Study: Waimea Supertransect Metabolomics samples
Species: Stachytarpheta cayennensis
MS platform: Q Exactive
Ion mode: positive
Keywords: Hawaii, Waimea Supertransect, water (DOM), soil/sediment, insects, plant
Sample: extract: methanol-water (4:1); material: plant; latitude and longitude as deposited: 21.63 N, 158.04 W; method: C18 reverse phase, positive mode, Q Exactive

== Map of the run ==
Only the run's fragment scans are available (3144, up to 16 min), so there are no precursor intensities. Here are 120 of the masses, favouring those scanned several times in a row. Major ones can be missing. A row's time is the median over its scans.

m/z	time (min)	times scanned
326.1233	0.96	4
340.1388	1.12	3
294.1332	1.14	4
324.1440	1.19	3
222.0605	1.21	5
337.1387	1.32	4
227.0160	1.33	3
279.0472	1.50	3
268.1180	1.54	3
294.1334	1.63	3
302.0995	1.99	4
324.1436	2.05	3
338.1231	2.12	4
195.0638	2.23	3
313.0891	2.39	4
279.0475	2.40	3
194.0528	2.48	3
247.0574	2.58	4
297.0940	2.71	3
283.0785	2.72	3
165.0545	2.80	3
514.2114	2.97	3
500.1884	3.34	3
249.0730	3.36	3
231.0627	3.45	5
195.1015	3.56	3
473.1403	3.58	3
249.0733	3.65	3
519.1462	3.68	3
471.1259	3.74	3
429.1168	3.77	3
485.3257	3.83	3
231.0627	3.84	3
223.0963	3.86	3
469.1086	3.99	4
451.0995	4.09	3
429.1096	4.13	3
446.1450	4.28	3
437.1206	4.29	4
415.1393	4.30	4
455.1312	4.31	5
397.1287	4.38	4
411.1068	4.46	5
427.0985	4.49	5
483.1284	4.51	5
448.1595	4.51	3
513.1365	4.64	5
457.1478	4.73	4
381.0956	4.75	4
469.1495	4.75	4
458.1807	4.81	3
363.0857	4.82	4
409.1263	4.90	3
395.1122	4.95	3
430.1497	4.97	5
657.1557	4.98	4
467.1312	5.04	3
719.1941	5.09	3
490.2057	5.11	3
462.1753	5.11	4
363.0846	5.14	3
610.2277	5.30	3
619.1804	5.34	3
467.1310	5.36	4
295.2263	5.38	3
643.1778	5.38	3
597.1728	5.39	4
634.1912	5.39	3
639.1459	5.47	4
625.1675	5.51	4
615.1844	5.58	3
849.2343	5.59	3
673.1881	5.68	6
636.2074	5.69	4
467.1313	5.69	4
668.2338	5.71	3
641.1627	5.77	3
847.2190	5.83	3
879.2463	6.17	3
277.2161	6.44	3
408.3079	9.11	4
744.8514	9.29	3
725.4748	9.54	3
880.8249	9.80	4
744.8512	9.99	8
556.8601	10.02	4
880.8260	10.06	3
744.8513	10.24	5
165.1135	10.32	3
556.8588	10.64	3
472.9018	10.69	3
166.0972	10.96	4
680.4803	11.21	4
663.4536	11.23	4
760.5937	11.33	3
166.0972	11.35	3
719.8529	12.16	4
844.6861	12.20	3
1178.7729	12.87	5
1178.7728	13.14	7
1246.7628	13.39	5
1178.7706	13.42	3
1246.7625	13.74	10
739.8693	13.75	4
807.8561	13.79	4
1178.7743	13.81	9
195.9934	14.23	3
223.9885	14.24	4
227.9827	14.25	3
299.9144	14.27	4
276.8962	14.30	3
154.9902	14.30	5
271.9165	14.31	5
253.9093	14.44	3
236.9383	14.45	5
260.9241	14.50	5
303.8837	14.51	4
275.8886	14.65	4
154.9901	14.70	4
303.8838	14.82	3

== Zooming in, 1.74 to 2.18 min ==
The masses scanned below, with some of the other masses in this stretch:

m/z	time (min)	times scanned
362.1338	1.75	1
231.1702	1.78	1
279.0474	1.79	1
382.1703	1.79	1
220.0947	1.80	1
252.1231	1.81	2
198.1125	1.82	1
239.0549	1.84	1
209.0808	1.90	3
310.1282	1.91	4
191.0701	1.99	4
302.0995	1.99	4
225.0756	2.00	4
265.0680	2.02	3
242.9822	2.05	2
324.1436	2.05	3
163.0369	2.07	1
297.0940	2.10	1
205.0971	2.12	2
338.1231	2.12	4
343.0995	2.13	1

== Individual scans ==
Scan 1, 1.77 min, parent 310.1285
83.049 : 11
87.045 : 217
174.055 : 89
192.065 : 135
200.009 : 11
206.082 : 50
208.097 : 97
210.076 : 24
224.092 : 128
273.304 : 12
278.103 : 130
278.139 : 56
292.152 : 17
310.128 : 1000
The ion is C15H20NO6+.
Fragment ions: 83.049: C5H7O+; 87.045: C4H7O2+; 174.055: C10H8NO2+; 192.065: C10H10NO3+; 206.082: C11H12NO3+; 208.097: C11H14NO3+; 210.076: C10H12NO4+; 224.092: C11H14NO4+ (loss of C4H6O2); 278.103: C14H16NO5+ (loss of CH4O); 310.128: C15H20NO6+ (precursor)

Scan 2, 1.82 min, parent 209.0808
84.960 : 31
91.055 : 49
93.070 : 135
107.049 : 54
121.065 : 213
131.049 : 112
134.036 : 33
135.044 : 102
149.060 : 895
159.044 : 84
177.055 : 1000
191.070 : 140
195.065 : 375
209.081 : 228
The ion is C11H13O4+.
Fragment ions: 91.055: C7H7+; 93.070: C7H9+; 107.049: C7H7O+; 121.065: C8H9O+ (loss of C3H4O3); 131.049: C9H7O+ (loss of C2H6O3); 135.044: C8H7O2+ (loss of C3H6O2); 149.060: C9H9O2+ (loss of C2H4O2); 159.044: C10H7O2+; 177.055: C10H9O3+ (loss of CH4O); 191.070: C11H11O3+ (loss of H2O); 195.065: C10H11O4+ (loss of CH2); 209.081: C11H13O4+ (precursor)

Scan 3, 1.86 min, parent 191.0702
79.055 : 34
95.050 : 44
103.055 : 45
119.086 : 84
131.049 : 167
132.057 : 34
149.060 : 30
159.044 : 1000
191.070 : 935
The ion is C11H11O3+.
Fragment ions: 95.050: C6H7O+ (loss of C5H4O2); 103.055: C8H7+ (loss of C3H4O3); 119.086: C9H11+ (loss of C2O3); 131.049: C9H7O+ (loss of C2H4O2); 159.044: C10H7O2+ (loss of CH4O); 191.070: C11H11O3+ (precursor)

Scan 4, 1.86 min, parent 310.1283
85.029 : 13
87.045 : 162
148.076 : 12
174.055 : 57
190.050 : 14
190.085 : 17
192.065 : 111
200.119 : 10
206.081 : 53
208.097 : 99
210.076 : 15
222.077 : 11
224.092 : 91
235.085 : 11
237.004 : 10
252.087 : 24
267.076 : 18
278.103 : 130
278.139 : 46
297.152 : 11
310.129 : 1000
The ion is C15H20NO6+.
Fragment ions: 85.029: C4H5O2+; 87.045: C4H7O2+; 148.076: C9H10NO+; 174.055: C10H8NO2+; 190.050: C10H8NO3+; 192.065: C10H10NO3+; 206.081: C11H12NO3+; 208.097: C11H14NO3+; 210.076: C10H12NO4+; 222.077: C11H12NO4+ (loss of C4H8O2); 224.092: C11H14NO4+ (loss of C4H6O2); 252.087: C12H14NO5+ (loss of C3H6O); 278.103: C14H16NO5+ (loss of CH4O); 310.129: C15H20NO6+ (precursor)

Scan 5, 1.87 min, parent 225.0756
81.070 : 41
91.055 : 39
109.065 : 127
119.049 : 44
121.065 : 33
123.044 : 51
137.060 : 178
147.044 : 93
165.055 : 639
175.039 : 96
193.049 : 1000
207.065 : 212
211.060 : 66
The ion is C11H13O5+.
Fragment ions: 81.070: C6H9+; 109.065: C7H9O+; 119.049: C8H7O+; 123.044: C7H7O2+; 137.060: C8H9O2+ (loss of C3H4O3); 147.044: C9H7O2+ (loss of C2H6O3); 165.055: C9H9O3+ (loss of C2H4O2); 175.039: C10H7O3+; 193.049: C10H9O4+ (loss of CH4O); 207.065: C11H11O4+ (loss of H2O); 211.060: C10H11O5+ (loss of CH2)

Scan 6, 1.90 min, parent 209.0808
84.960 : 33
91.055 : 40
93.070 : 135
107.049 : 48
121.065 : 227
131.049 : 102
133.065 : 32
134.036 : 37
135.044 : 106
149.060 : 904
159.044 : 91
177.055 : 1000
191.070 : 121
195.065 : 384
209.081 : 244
The ion is C11H13O4+.
Fragment ions: 93.070: C7H9+; 107.049: C7H7O+; 121.065: C8H9O+ (loss of C3H4O3); 131.049: C9H7O+ (loss of C2H6O3); 135.044: C8H7O2+ (loss of C3H6O2); 149.060: C9H9O2+ (loss of C2H4O2); 159.044: C10H7O2+; 177.055: C10H9O3+ (loss of CH4O); 191.070: C11H11O3+ (loss of H2O); 195.065: C10H11O4+ (loss of CH2); 209.081: C11H13O4+ (precursor)

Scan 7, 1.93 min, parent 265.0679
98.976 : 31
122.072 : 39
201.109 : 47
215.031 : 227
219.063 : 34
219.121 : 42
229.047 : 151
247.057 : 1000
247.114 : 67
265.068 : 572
Likely formula C11H14O6 ([M+Na]+, ion C11H14NaO6+). A better scan would help confirm this.
Candidates for C11H14O6 [M+Na]+, with the chance of each: 0.14 COC(=O)C1=COC(O)C2C1C=CC2(O)CO; 0.04 COC(=O)C1=COC(O)C2C(C)=CC(O)C12O; 0.03 COC(=O)C1=COC(O)=C2C(C)(O)CCC12O; 0.03 COC(=O)C1=COC(O)C2C(CO)=CCC12O (in silico); 0.76 none of these
Fragment ions: 247.057: C11H12NaO5+ (loss of H2O); 265.068: C11H14NaO6+ (precursor)

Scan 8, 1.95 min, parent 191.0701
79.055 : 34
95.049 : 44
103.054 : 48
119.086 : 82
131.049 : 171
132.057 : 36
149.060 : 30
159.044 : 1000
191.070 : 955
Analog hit: Sinapyl alcohol | COc1cc(C=CCO)cc(OC)c1O | [M+H-H2O]+ | delta -2.0157 | -H2. That gives C11H11O3+. The scaffold is a hypothesis.
Fragment ions: 79.055: C6H7+; 95.049: C6H7O+ (loss of C5H4O2); 103.054: C8H7+ (loss of C3H4O3); 119.086: C9H11+ (loss of C2O3); 131.049: C9H7O+ (loss of C2H4O2); 149.060: C9H9O2+ (loss of C2H2O); 159.044: C10H7O2+ (loss of CH4O); 191.070: C11H11O3+ (precursor)

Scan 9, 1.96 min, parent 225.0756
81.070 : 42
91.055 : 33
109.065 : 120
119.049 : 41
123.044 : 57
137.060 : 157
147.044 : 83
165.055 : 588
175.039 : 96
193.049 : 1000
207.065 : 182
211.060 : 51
The ion is C11H13O5+.
Fragment ions: 81.070: C6H9+; 109.065: C7H9O+; 119.049: C8H7O+; 123.044: C7H7O2+; 137.060: C8H9O2+ (loss of C3H4O3); 147.044: C9H7O2+ (loss of C2H6O3); 165.055: C9H9O3+ (loss of C2H4O2); 175.039: C10H7O3+; 193.049: C10H9O4+ (loss of CH4O); 207.065: C11H11O4+ (loss of H2O); 211.060: C10H11O5+ (loss of CH2)

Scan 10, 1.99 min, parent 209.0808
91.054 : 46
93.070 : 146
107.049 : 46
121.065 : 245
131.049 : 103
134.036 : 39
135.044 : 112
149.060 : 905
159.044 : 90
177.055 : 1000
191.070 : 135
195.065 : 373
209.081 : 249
The ion is C11H13O4+.
Fragment ions: 91.054: C7H7+; 93.070: C7H9+; 107.049: C7H7O+; 121.065: C8H9O+ (loss of C3H4O3); 131.049: C9H7O+ (loss of C2H6O3); 135.044: C8H7O2+ (loss of C3H6O2); 149.060: C9H9O2+ (loss of C2H4O2); 159.044: C10H7O2+; 177.055: C10H9O3+ (loss of CH4O); 191.070: C11H11O3+ (loss of H2O); 195.065: C10H11O4+ (loss of CH2); 209.081: C11H13O4+ (precursor)

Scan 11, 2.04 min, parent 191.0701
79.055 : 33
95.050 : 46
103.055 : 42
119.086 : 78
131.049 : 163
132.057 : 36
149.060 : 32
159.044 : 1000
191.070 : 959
The ion is C11H11O3+.
Fragment ions: 95.050: C6H7O+ (loss of C5H4O2); 103.055: C8H7+ (loss of C3H4O3); 119.086: C9H11+ (loss of C2O3); 131.049: C9H7O+ (loss of C2H4O2); 159.044: C10H7O2+ (loss of CH4O); 191.070: C11H11O3+ (precursor)

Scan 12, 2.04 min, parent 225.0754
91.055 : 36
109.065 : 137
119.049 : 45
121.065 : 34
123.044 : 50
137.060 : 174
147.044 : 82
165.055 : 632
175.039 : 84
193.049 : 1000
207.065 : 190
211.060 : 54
The ion is C11H13O5+.
Fragment ions: 109.065: C7H9O+; 119.049: C8H7O+; 123.044: C7H7O2+; 137.060: C8H9O2+ (loss of C3H4O3); 147.044: C9H7O2+ (loss of C2H6O3); 165.055: C9H9O3+ (loss of C2H4O2); 175.039: C10H7O3+; 193.049: C10H9O4+ (loss of CH4O); 207.065: C11H11O4+ (loss of H2O); 211.060: C10H11O5+ (loss of CH2)

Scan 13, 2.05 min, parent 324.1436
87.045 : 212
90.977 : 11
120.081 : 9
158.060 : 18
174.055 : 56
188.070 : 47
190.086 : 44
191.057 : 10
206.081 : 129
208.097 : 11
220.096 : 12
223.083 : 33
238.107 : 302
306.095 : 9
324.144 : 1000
Best ion formula, uncertain: C16H22NO6+.
Fragment ions: 87.045: C4H7O2+; 158.060: C10H8NO+; 174.055: C10H8NO2+; 188.070: C11H10NO2+; 190.086: C11H12NO2+; 206.081: C11H12NO3+; 220.096: C12H14NO3+; 223.083: C11H13NO4+•; 238.107: C12H16NO4+ (loss of C4H6O2); 324.144: C16H22NO6+ (precursor)

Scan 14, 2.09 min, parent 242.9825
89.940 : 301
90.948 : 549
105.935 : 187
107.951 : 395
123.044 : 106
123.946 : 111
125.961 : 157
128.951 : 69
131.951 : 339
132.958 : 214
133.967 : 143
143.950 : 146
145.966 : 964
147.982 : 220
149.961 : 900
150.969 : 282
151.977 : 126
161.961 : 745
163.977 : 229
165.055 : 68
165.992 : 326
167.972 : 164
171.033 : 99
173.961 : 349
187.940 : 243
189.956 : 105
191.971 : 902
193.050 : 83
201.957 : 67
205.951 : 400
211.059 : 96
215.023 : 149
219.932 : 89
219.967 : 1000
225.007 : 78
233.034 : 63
Reads as inorganic or metal-containing ion.

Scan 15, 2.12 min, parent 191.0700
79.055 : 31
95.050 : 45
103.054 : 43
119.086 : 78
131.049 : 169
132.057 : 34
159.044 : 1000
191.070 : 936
The ion is C11H11O3+.
Fragment ions: 95.050: C6H7O+ (loss of C5H4O2); 103.054: C8H7+ (loss of C3H4O3); 119.086: C9H11+ (loss of C2O3); 131.049: C9H7O+ (loss of C2H4O2); 159.044: C10H7O2+ (loss of CH4O); 191.070: C11H11O3+ (precursor)

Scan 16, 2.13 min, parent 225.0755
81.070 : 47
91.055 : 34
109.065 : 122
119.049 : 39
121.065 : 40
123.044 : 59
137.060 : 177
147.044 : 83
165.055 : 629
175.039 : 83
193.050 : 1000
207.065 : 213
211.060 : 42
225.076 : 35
The ion is C11H13O5+.
Fragment ions: 81.070: C6H9+; 109.065: C7H9O+; 123.044: C7H7O2+; 137.060: C8H9O2+ (loss of C3H4O3); 147.044: C9H7O2+ (loss of C2H6O3); 165.055: C9H9O3+ (loss of C2H4O2); 175.039: C10H7O3+; 193.050: C10H9O4+ (loss of CH4O); 207.065: C11H11O4+ (loss of H2O); 211.060: C10H11O5+ (loss of CH2); 225.076: C11H13O5+ (precursor)

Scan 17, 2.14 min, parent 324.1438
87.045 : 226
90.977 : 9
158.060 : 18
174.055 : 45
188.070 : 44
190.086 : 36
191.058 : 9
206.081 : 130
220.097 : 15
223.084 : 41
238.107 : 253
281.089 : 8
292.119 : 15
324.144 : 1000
Best ion formula, uncertain: C16H22NO6+.
Fragment ions: 87.045: C4H7O2+; 158.060: C10H8NO+; 174.055: C10H8NO2+; 188.070: C11H10NO2+; 190.086: C11H12NO2+; 206.081: C11H12NO3+; 220.097: C12H14NO3+; 223.084: C11H13NO4+•; 238.107: C12H16NO4+ (loss of C4H6O2); 292.119: C15H18NO5+ (loss of CH4O); 324.144: C16H22NO6+ (precursor)

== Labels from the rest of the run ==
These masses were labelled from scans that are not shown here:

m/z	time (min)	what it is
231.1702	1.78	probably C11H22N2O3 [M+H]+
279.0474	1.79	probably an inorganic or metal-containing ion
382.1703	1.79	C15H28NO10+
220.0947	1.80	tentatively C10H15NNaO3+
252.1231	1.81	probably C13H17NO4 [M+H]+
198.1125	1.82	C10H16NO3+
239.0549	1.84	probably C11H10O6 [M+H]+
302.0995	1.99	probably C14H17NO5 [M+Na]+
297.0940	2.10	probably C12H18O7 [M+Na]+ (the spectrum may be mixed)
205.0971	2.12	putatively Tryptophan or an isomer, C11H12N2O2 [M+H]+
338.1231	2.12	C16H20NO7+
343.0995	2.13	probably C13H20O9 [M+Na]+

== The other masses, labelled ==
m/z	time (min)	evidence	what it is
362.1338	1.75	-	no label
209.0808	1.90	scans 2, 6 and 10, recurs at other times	C11H13O4+ (perhaps background, or a peak's tail)
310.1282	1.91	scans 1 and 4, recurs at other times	C15H20NO6+ (perhaps background, or a peak's tail)
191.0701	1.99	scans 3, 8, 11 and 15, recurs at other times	C11H11O3+ (perhaps background, or a peak's tail)
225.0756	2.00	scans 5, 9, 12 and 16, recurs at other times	C11H13O5+ (perhaps background, or a peak's tail)
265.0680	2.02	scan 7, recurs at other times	probably C11H14O6 [M+Na]+ (perhaps background, or a peak's tail)
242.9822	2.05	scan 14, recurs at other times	probably an inorganic or metal-containing ion (perhaps background, or a peak's tail)
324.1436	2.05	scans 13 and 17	tentatively C16H22NO6+
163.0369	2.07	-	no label